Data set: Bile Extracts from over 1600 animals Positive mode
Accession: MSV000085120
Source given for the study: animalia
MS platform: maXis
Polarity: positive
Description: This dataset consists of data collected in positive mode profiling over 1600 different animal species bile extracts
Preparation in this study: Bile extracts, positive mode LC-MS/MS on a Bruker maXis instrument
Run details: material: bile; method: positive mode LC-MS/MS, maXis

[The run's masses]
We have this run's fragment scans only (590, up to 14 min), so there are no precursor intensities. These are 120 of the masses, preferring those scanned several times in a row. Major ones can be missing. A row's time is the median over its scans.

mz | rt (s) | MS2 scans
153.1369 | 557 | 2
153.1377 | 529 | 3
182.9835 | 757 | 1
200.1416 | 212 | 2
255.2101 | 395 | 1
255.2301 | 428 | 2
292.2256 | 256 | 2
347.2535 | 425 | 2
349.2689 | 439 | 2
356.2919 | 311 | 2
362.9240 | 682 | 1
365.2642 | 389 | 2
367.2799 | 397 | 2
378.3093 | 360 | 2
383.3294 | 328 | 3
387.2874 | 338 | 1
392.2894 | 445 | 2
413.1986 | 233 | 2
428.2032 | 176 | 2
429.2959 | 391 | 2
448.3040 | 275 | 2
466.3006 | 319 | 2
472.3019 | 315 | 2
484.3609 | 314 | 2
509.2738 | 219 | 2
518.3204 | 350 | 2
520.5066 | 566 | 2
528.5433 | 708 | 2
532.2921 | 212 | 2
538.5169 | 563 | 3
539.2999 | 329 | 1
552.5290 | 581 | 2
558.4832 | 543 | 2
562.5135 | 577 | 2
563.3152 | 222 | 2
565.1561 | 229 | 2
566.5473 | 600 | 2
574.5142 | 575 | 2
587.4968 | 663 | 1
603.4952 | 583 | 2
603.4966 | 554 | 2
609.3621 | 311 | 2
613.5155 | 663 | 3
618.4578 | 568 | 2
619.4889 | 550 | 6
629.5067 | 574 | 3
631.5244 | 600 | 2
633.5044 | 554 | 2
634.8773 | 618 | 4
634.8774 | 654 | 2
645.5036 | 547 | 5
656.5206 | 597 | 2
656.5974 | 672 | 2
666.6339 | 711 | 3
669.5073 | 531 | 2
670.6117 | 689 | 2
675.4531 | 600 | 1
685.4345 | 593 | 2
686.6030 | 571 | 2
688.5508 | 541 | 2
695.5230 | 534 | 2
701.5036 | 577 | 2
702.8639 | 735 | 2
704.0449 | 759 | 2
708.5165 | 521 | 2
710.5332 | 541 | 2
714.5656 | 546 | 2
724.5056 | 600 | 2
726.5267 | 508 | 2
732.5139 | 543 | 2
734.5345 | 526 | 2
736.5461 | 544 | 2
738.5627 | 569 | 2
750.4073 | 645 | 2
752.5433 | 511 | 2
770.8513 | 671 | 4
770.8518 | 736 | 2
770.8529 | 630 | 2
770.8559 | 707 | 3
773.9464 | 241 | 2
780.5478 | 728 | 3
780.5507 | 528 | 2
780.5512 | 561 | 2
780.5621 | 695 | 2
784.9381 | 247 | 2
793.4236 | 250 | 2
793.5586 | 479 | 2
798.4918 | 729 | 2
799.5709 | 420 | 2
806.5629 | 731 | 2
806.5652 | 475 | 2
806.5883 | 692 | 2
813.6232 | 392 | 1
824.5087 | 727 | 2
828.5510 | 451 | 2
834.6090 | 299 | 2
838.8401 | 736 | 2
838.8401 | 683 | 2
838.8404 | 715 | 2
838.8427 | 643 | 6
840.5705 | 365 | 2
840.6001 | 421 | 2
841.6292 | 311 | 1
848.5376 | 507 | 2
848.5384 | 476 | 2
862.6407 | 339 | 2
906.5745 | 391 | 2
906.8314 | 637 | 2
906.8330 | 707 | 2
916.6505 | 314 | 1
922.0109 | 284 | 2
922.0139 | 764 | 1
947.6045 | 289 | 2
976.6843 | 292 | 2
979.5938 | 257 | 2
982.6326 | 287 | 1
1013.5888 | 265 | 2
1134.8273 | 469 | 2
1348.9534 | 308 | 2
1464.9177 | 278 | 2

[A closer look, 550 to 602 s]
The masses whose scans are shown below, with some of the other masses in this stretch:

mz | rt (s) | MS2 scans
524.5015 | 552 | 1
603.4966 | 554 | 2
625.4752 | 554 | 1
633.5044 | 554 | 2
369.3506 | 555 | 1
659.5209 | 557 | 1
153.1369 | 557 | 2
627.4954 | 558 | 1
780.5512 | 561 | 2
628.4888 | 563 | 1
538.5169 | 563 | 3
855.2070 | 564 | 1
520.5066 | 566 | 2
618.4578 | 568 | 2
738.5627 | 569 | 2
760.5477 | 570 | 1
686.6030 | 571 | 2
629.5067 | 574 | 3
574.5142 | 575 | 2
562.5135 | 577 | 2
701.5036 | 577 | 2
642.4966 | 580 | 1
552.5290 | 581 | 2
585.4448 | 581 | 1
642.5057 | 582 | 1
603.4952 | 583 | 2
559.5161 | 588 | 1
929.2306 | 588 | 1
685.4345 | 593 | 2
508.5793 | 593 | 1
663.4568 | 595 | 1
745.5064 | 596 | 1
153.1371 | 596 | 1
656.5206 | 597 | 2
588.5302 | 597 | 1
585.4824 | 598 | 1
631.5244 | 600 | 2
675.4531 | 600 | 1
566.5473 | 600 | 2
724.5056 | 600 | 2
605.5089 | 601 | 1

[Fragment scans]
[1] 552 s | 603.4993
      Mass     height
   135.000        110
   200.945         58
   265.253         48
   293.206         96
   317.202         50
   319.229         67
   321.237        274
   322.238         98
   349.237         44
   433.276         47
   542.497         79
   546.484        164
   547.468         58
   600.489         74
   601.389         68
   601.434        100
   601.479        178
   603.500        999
Tentative composition C36H68NaO5+. This scan alone may not settle the call.

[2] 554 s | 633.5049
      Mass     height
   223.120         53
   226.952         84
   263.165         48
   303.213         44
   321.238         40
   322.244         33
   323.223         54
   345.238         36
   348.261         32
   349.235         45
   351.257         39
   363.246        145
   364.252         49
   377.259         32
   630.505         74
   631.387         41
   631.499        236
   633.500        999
Ion formula C37H70NaO6+; adduct and structure open. This scan alone may not settle the call.

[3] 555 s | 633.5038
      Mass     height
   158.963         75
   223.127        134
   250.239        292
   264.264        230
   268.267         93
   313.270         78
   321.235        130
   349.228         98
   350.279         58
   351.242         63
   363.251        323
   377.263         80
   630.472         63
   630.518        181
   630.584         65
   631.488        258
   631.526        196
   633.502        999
Ion formula C37H70NaO6+; adduct and structure open. This scan alone may not settle the call.

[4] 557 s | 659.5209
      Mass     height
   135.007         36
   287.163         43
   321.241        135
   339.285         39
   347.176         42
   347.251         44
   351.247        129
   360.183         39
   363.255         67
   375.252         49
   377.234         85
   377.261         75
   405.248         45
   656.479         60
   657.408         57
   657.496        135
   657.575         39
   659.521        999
Tentative composition C39H72NaO6+. This scan alone may not settle the call.

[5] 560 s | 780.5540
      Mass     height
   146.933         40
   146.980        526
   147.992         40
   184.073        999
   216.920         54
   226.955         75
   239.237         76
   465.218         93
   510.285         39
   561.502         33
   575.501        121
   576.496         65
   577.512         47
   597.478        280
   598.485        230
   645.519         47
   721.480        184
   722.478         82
Tentative composition C42H80NNaO8P+.
Assigned peaks: 146.980 C2H5NaO4P+ | 239.237 C16H31O+ | 721.480 C39H71NaO8P+

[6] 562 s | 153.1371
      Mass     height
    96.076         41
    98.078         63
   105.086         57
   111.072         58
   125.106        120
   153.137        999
Tentative composition C9H17N2+.

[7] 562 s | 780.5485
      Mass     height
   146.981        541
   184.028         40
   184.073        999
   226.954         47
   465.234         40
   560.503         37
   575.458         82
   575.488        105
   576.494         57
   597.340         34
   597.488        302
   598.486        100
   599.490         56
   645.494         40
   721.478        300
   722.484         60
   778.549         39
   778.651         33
Tentative composition C42H80NNaO8P+.
Assigned peaks: 146.981 C2H5NaO4P+ | 465.234 C23H39NaO6P+ | 721.478 C39H71NaO8P+

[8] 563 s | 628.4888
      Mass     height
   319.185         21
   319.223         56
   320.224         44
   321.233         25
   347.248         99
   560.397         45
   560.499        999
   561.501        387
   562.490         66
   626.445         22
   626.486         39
Tentative composition C37H67NNaO5+. Another ion of the same compound would help confirm this.
Assigned peaks: 320.224 C19H30NO3+

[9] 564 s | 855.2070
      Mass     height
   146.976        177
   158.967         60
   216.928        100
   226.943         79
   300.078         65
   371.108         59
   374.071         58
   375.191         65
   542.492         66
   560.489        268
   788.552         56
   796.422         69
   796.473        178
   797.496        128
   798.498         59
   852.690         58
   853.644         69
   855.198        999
Tentative composition C42H40NaO18+. This scan alone may not settle the call.

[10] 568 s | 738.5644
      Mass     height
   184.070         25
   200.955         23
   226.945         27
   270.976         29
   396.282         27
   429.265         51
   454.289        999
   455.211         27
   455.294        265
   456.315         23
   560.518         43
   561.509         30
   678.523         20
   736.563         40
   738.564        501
[M+Na]+ of C44H77NO6; a weak lead is CCCCCCCCCCCCCCCCCC(=O)OC1CCC2(C)C(CCC3C2CC(O)C2(C)C(C(C)CCC(=O)NCC(=O)O)CCC32)C1 or something close to it.
Assigned peaks: 429.265 C26H37O5+ | 454.289 C26H41NNaO4+ | 738.564 precursor
Ranked candidates for C44H77NO6 [M+Na]+: CCCCCCCCCCCCCCCCCC(=O)OC1CCC2(C)C(CCC3C2CC(O)C2(C)C(C(C)CCC(=O)NCC(=O)O)CCC32)C1 35% | CCCCCCCCCCCCCCCCCC(=O)OC1CCC2(C)C(C1)CC(O)C1C2CCC2(C)C(C(C)CCC(=O)NCC(=O)O)CCC12 (in silico) 6% | none of these 59%

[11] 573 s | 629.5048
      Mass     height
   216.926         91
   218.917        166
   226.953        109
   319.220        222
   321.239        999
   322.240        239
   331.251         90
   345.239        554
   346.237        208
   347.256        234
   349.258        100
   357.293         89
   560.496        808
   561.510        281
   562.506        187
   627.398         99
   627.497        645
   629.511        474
Tentative composition C38H70NaO5+. This scan alone may not settle the call.

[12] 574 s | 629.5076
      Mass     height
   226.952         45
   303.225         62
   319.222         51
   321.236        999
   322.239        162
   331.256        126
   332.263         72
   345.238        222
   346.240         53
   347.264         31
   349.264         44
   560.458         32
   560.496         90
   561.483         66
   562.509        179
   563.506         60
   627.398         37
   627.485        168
Tentative composition C38H70NaO5+. This scan alone may not settle the call.
Assigned peaks: 303.225 C18H32NaO2+ | 321.236 C18H34NaO3+ | 331.256 C20H36NaO2+ | 563.506 C36H67O4+

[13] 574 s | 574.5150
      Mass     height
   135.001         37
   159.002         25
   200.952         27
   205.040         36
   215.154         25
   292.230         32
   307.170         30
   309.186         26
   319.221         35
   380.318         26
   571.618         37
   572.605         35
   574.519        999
Tentative composition C35H69NNaO3+. Another ion of the same compound would help confirm this.

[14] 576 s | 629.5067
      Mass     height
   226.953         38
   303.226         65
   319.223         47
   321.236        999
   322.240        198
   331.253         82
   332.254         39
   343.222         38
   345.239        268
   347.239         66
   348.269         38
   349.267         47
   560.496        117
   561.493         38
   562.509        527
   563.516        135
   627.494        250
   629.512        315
Tentative composition C38H70NaO5+. This scan alone may not settle the call.
Assigned peaks: 303.226 C18H32NaO2+ | 321.236 C18H34NaO3+ | 349.267 C20H38NaO3+ | 629.512 precursor

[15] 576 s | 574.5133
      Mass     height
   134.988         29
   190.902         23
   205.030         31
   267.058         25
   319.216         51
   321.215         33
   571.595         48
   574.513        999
Ion formula C35H69NNaO3+; adduct and structure open. Another ion of the same compound would help confirm this.

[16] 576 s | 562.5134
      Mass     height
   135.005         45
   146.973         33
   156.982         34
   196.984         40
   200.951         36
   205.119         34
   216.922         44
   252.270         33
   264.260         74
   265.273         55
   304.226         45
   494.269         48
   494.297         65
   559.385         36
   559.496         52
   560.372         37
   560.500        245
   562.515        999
Tentative composition C36H68NO3+. This scan alone may not settle the call.

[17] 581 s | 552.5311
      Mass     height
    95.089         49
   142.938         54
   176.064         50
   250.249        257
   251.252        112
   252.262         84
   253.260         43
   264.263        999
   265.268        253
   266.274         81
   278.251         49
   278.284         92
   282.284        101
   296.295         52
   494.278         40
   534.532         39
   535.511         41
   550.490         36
Tentative composition C35H70NO3+. This scan alone may not settle the call. Some main peaks are unassigned, so the spectrum may be mixed.

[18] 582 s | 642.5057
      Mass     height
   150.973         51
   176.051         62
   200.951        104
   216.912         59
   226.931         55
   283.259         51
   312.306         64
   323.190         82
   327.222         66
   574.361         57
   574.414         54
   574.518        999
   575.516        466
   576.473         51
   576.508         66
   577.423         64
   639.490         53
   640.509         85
Reads as inorganic or metal-containing ion. This scan alone may not settle the call.

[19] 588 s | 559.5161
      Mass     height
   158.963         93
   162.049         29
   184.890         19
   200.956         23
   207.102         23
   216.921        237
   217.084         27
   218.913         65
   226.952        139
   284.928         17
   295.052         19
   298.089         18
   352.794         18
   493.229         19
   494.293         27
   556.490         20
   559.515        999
Reads as inorganic or metal-containing ion.

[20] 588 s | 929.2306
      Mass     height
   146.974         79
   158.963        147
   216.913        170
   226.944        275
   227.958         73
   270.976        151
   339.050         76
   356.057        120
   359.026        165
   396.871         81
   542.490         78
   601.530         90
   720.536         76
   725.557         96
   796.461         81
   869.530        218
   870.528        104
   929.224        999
Reads as siloxane background ion. This scan alone may not settle the call.

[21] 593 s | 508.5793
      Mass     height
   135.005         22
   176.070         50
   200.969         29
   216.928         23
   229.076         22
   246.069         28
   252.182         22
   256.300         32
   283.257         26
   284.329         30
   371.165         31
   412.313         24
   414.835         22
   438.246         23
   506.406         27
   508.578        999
Tentative composition C35H74N+. This scan alone may not settle the call.

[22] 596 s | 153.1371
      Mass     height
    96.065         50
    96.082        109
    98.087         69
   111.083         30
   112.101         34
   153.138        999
Ion formula C9H17N2+; adduct and structure open. This scan alone may not settle the call.

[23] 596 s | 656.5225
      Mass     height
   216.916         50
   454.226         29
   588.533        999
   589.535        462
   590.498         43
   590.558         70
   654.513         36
Reads as inorganic or metal-containing ion.

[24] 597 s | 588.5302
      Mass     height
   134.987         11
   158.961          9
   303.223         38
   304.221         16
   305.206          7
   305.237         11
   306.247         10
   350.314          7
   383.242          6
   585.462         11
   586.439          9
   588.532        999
Tentative composition C38H70NO3+. This scan alone may not settle the call.

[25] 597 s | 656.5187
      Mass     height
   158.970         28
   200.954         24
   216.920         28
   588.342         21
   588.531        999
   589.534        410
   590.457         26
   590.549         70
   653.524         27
Reads as inorganic or metal-containing ion.

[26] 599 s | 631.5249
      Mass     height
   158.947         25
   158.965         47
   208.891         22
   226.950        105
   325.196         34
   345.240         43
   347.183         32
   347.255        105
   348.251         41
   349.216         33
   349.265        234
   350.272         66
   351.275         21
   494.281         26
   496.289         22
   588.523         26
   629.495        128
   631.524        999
Reads as inorganic or metal-containing ion. This scan alone may not settle the call.

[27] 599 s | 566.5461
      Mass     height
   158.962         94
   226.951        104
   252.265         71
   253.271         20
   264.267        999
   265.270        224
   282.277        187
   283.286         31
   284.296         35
Lipid: Cer 18:1;O2/18:0 (C36H71NO3, [M+H]+). Double-bond positions are not determined.
Assigned peaks: 252.265 C17H34N+ | 264.267 C18H34N+ | 282.277 C18H36NO+

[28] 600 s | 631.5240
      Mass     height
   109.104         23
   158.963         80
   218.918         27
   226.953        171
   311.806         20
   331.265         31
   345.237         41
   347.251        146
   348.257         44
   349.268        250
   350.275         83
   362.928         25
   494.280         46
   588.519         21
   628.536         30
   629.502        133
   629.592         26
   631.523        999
Reads as inorganic or metal-containing ion. This scan alone may not settle the call.

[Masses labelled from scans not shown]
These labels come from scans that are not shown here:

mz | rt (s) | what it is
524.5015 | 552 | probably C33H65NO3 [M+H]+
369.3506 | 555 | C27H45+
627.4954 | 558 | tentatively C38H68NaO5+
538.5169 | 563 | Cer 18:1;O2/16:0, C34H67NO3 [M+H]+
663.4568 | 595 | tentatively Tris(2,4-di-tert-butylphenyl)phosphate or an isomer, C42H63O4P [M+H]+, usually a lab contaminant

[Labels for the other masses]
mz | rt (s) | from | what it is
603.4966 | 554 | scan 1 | tentatively C36H68NaO5+
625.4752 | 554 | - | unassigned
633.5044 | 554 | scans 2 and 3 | probably C37H70NaO6+
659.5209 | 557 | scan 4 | tentatively C39H72NaO6+
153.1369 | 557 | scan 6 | tentatively C9H17N2+
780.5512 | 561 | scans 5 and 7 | tentatively C42H80NNaO8P+
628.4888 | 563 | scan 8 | tentatively C37H67NNaO5+
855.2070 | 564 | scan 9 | tentatively C42H40NaO18+
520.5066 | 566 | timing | probably [M+H-H2O]+ of the molecule that gives 538.5169 (Cer 18:1;O2/16:0)
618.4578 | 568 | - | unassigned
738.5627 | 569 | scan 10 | tentatively CCCCCCCCCCCCCCCCCC(=O)OC1CCC2(C)C(CCC3C2CC(O)C2(C)C(C(C)CCC(=O)NCC(=O)O)CCC32)C1 or an isomer, C44H77NO6 [M+Na]+
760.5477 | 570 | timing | probably [M+2Na-H]+ of the molecule that gives 738.5627 (C44H77NO6)
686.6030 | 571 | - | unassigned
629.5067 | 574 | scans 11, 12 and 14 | tentatively C38H70NaO5+
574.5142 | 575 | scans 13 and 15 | tentatively C35H69NNaO3+
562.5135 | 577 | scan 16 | tentatively C36H68NO3+
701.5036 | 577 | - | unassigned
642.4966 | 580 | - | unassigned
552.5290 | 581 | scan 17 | tentatively C35H70NO3+ (the spectrum may be mixed)
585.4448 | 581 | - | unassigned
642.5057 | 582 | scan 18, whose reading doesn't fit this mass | unassigned
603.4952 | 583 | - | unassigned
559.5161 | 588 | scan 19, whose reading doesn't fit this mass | unassigned
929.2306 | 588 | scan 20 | probably a siloxane background ion
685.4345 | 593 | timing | probably [M+Na]+ of the molecule that gives 663.4568 (tentatively Tris(2,4-di-tert-butylphenyl)phosphate or an isomer), usually a lab contaminant
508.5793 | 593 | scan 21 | tentatively C35H74N+
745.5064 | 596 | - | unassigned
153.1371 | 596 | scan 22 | probably C9H17N2+
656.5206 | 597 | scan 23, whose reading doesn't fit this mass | unassigned
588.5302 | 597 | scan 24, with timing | tentatively C38H70NO3+, though it may just be [M+Na]+ of the molecule that gives 566.5473 (Cer 18:1;O2/18:0)
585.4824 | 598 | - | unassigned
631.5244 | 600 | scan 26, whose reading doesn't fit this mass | unassigned
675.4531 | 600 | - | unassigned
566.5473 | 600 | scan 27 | Cer 18:1;O2/18:0, C36H71NO3 [M+H]+
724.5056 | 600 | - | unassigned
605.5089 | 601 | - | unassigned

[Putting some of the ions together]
- At 563 s, 2 masses probably come from one molecule, Cer 18:1;O2/16:0 (C34H67NO3): 538.5169 [M+H]+ and 520.5066 [M+H-H2O]+.
- At 569 s, 2 masses probably come from one molecule, tentatively CCCCCCCCCCCCCCCCCC(=O)OC1CCC2(C)C(CCC3C2CC(O)C2(C)C(C(C)CCC(=O)NCC(=O)O)CCC32)C1 or an isomer (C44H77NO6): 738.5627 [M+Na]+ and 760.5477 [M+2Na-H]+.
- At 595 s, 2 masses probably come from one molecule, tentatively Tris(2,4-di-tert-butylphenyl)phosphate or an isomer (C42H63O4P), usually a lab contaminant: 663.4568 [M+H]+ and 685.4345 [M+Na]+.